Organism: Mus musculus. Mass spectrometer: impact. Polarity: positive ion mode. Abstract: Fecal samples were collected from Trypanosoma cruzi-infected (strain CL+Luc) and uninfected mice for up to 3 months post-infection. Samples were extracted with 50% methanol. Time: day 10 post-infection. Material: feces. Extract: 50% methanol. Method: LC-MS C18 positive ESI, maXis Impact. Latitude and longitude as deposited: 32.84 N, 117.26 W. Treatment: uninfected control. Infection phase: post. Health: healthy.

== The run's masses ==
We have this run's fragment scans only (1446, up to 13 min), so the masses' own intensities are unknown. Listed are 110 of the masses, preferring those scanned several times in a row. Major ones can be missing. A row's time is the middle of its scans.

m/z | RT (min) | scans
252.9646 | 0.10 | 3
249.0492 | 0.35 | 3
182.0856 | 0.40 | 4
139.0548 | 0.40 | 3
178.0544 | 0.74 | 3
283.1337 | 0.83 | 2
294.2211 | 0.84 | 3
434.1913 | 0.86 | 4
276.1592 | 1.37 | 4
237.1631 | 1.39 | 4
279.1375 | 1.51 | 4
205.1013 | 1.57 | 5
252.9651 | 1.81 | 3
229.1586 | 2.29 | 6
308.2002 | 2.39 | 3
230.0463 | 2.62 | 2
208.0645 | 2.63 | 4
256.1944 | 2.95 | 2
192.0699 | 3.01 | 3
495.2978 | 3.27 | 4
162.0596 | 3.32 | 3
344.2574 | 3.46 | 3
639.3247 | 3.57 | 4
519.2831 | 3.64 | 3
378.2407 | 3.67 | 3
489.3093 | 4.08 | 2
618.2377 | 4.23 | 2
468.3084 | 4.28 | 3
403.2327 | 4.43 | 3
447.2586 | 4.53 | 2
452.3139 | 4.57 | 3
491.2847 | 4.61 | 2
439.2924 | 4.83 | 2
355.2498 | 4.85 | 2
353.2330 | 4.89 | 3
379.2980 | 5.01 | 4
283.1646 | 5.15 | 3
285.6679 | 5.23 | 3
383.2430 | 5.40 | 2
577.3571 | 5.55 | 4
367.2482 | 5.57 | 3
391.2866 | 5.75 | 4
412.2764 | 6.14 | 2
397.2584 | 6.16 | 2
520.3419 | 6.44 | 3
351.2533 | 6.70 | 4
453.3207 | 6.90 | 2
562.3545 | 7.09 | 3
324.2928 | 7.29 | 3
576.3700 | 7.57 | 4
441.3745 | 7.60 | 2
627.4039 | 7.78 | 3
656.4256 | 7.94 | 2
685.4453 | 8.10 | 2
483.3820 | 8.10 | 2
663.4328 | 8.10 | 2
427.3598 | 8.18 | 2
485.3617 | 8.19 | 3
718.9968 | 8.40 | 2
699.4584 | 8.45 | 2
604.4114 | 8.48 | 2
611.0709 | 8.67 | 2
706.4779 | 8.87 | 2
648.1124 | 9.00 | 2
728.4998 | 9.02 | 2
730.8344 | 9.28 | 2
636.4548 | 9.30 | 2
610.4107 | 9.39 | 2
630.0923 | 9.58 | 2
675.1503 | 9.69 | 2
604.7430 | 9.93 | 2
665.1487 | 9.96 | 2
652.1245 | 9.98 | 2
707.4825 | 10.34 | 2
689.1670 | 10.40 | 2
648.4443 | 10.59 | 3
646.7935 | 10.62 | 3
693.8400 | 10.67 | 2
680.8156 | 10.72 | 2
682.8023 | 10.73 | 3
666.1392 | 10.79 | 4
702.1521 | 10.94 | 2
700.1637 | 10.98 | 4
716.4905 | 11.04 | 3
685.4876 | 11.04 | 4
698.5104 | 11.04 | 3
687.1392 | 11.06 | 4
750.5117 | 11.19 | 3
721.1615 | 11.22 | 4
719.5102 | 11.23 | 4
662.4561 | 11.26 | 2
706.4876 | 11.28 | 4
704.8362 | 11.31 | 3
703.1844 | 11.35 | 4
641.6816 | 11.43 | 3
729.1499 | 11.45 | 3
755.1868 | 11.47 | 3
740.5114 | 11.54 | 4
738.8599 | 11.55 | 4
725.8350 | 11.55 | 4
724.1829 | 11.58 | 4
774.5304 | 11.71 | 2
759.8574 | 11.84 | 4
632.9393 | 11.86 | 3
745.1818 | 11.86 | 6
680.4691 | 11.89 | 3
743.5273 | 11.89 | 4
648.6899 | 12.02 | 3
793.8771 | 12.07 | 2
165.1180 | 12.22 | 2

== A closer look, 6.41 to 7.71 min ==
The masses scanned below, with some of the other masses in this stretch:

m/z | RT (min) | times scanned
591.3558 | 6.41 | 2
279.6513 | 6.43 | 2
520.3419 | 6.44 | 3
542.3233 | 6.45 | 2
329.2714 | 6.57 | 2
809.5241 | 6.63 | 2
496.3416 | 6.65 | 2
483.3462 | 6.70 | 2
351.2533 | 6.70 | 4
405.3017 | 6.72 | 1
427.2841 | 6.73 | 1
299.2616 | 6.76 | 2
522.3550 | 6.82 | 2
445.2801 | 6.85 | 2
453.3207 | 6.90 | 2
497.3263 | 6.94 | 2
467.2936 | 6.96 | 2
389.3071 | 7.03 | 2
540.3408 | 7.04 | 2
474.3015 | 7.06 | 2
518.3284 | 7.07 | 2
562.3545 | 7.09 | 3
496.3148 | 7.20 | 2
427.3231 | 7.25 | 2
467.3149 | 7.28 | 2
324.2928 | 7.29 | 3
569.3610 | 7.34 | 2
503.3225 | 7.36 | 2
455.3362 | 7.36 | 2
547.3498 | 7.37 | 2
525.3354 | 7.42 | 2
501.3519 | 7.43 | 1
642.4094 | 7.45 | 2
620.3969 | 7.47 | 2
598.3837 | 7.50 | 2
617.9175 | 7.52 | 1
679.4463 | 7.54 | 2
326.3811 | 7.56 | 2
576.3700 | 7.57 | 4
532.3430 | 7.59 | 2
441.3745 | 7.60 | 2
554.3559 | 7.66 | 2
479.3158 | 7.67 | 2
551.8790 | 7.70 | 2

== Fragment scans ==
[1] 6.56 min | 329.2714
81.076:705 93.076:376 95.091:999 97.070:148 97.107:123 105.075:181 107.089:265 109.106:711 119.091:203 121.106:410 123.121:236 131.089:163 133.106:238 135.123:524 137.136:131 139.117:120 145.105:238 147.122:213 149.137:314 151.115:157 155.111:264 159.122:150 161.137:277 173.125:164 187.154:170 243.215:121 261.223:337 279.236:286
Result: The ion is C19H37O4+. Much of the strong signal is not assigned to this ion.

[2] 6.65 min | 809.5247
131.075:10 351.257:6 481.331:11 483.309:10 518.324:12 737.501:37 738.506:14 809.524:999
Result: Ion formula probably C39H78NaO15+. Another ion of the same compound would help confirm this.

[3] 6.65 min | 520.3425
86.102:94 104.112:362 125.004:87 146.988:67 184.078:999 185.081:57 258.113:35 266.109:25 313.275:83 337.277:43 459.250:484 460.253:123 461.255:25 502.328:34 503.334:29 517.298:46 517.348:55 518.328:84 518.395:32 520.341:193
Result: Tentatively the lipid LPC 18:2 (C26H50NO7P, [M+H]+).
Assigned peaks:
  520.341 = C26H51NO7P+ (precursor)
  337.277 = C21H37O3+
  313.275 = C19H37O3+
  184.078 = C12H10NO+

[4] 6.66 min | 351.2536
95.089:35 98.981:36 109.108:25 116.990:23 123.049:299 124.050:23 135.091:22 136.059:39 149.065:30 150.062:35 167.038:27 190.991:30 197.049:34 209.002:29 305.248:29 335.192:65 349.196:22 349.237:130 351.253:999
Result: Ion formula probably C19H36NaO4+. Another ion of the same compound would help confirm this.

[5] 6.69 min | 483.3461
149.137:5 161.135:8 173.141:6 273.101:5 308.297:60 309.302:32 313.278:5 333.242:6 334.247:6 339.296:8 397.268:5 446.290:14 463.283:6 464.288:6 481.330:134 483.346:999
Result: Formula candidates: C26H47N2O6+, score 0.14.

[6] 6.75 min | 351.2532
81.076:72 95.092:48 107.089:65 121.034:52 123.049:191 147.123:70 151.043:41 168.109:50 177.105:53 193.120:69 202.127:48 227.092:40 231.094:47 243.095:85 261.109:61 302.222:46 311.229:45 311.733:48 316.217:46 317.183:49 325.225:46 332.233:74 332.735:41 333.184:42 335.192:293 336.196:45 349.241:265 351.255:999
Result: Ion formula probably C19H36NaO4+. Another ion of the same compound would help confirm this.

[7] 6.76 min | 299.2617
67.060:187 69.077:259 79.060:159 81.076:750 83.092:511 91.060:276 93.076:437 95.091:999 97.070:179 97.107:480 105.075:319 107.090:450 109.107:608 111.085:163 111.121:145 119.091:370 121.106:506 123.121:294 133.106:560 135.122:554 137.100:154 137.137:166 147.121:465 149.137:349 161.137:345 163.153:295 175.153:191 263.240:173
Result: The ion is C18H35O3+. Another ion of the same compound would help confirm this. Much of the strong signal is not assigned to this ion.

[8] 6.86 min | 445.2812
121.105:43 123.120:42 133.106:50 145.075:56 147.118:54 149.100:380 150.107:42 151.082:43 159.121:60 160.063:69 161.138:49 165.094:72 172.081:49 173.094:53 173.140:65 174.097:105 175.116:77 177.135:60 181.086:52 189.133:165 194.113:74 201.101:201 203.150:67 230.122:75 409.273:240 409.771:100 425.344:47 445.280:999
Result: Fragments with one fitting formula: 147.118 C11H15+.

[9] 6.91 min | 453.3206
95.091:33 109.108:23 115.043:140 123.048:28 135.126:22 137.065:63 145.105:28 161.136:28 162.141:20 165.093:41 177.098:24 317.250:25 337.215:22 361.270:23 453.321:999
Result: The ion is C24H46NaO6+. This scan alone may not settle the call.

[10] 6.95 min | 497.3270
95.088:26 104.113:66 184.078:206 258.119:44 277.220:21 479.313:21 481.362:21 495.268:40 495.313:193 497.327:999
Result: Ion formula probably C29H46NaO5+. This scan alone may not settle the call.

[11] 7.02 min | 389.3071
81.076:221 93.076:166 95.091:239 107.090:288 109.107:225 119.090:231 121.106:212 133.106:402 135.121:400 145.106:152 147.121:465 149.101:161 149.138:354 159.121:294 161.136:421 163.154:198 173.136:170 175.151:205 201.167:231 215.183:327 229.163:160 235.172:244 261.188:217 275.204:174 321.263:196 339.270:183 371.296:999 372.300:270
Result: The ion is C25H41O3+. This scan alone may not settle the call. Much of the strong signal is not assigned to this ion.

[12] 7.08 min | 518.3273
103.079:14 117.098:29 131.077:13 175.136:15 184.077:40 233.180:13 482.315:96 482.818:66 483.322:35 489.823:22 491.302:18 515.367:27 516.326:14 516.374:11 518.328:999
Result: Ion formula probably C26H49NO7P+. This scan alone may not settle the call.

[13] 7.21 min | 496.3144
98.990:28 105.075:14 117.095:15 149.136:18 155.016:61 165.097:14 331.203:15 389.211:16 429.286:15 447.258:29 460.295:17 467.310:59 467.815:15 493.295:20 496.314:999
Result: Ion formula probably C24H48O8P+. What was isolated is the M+1 isotope of that ion.

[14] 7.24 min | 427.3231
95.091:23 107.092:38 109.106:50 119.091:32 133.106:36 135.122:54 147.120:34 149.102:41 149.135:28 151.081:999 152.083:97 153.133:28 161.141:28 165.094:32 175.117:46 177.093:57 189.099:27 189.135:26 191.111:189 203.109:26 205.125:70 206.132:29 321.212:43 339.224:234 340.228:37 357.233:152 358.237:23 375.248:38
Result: Ion formula probably C28H43O3+. Much of the strong signal is not assigned to this ion.

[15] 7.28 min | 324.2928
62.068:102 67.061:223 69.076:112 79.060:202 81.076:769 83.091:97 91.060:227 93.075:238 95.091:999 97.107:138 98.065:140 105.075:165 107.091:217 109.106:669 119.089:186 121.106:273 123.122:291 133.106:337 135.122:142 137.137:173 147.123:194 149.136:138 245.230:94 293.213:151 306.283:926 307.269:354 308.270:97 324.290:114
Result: Ion formula probably C20H38NO2+. This scan alone may not settle the call. Much of the strong signal is not assigned to this ion.

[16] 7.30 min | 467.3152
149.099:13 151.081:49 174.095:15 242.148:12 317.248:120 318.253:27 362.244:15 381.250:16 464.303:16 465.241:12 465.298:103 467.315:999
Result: Ion formula probably C28H44NaO4+. This scan alone may not settle the call.

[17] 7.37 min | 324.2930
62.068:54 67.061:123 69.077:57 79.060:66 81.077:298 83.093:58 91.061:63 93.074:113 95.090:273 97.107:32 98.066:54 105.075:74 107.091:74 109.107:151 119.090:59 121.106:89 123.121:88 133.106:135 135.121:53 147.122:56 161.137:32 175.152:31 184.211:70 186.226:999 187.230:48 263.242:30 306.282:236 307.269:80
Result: The ion is C20H38NO2+. Much of the strong signal is not assigned to this ion.

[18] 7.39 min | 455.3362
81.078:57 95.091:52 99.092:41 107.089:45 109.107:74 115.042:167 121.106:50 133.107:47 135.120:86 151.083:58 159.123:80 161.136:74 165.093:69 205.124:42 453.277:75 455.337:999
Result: Ion formula probably C24H48NaO6+. This scan alone may not settle the call.

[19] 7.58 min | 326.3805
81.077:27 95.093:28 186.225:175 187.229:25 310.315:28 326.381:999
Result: The ion is C22H48N+. This scan alone may not settle the call.

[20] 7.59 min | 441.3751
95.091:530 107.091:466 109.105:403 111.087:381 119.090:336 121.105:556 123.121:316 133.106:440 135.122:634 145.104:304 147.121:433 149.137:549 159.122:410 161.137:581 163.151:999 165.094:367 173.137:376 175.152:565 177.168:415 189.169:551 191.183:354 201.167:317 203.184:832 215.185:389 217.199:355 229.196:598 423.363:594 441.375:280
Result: The ion is C30H49O2+. This scan alone may not settle the call. Much of the strong signal is not assigned to this ion.

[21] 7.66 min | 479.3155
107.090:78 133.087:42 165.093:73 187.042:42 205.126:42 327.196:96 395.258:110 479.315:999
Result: C29H44NaO4+; most likely C29H44O4 as [M+Na]+. No structure assigned.
Possible structures for C29H44O4 [M+Na]+ (probability):
  CC(C)=CC(O)C(O)C(C)=CCCC(C)=CCCC1(C)CCc2c(C)c(O)c(C)c(C)c2O1 (in silico): 0.08
  CC(=CCCC(C)=CCCC1(C)CCc2c(C)c(O)c(C)c(C)c2O1)CCC=C(CO)CO: 0.04
  something else: 0.88
Assigned peaks:
  479.315 = C29H44NaO4+ (precursor)
  187.042 = C11H7O3+
  165.093 = C10H13O2+

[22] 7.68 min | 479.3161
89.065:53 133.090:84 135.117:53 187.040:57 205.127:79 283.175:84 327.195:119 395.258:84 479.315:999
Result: Ion formula probably C29H44NaO4+. This scan alone may not settle the call.
Possible structures for C29H44O4 [M+Na]+ (probability):
  Callystatin A, CCC(C=CC1CC=CC(=O)O1)=CC(C)CC=CC(C)=CC(C)C(=O)C(C)C(O)C(C)CC: 0.26
  COc1cc(C)c(OC)c(CC=C(C)CCC=C(C)CCCC(C)C(=O)CC2OC2(C)C)c1: 0.04
  something else: 0.70
Assigned peaks:
  479.315 = C29H44NaO4+ (precursor)
  187.040 = C11H7O3+
  135.117 = C10H15+

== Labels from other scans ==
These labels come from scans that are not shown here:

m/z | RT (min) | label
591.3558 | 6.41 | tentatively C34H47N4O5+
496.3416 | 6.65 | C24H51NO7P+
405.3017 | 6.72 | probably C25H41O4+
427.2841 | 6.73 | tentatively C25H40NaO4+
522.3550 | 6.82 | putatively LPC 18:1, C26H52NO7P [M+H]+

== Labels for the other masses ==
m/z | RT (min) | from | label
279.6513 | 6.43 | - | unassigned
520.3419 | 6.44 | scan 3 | tentatively LPC 18:2, C26H50NO7P [M+H]+
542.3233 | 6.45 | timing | probably [M+Na]+ of the molecule that gives 520.3419 (tentatively LPC 18:2)
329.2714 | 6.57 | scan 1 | probably C19H37O4+ (the spectrum may be mixed)
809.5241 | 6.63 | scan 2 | tentatively C39H78NaO15+
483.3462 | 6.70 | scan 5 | unassigned
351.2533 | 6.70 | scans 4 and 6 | tentatively C19H36NaO4+
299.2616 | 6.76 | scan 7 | probably C18H35O3+ (the spectrum may be mixed)
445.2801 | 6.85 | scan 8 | unassigned
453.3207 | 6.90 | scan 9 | probably C24H46NaO6+
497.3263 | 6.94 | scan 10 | tentatively C29H46NaO5+
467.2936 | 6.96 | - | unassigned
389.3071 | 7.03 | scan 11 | probably C25H41O3+ (the spectrum may be mixed)
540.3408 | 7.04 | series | probably an ethoxylated polymer, one of a series with steps of C2H4O
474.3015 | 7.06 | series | probably an ethoxylated polymer, one of a series with steps of C2H4O
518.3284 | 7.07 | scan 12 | tentatively C26H49NO7P+, in a PEG-type series, so probably a contaminant
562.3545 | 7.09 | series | probably an ethoxylated polymer, one of a series with steps of C2H4O
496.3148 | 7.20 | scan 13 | perhaps an isotope peak of C24H48O8P+, in a PEG-type series, so probably a contaminant
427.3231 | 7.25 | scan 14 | tentatively C28H43O3+ (the spectrum may be mixed)
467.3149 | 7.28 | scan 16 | tentatively C28H44NaO4+
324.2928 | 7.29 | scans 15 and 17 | tentatively C20H38NO2+ (the spectrum may be mixed)
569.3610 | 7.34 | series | probably an ethoxylated polymer, one of a series with steps of C2H4O
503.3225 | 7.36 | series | probably an ethoxylated polymer, one of a series with steps of C2H4O
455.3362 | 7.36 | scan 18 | tentatively C24H48NaO6+
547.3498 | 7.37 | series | probably an ethoxylated polymer, one of a series with steps of C2H4O
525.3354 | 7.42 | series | probably an ethoxylated polymer, one of a series with steps of C2H4O
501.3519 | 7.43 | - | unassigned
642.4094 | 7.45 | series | probably an ethoxylated polymer, one of a series with steps of C2H4O
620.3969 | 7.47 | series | probably an ethoxylated polymer, one of a series with steps of C2H4O
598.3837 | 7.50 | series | probably an ethoxylated polymer, one of a series with steps of C2H4O
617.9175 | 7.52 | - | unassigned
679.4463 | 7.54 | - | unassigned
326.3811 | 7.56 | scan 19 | probably C22H48N+
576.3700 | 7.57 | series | probably an ethoxylated polymer, one of a series with steps of C2H4O
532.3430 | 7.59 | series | probably an ethoxylated polymer, one of a series with steps of C2H4O
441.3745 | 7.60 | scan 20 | probably C30H49O2+ (the spectrum may be mixed)
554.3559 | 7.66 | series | probably an ethoxylated polymer, one of a series with steps of C2H4O
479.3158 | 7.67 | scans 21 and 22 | probably C29H44O4 [M+Na]+
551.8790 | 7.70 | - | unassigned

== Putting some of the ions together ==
- At 6.44 min, 2 masses probably come from one molecule, tentatively LPC 18:2 (C26H50NO7P): 520.3419 [M+H]+ and 542.3233 [M+Na]+.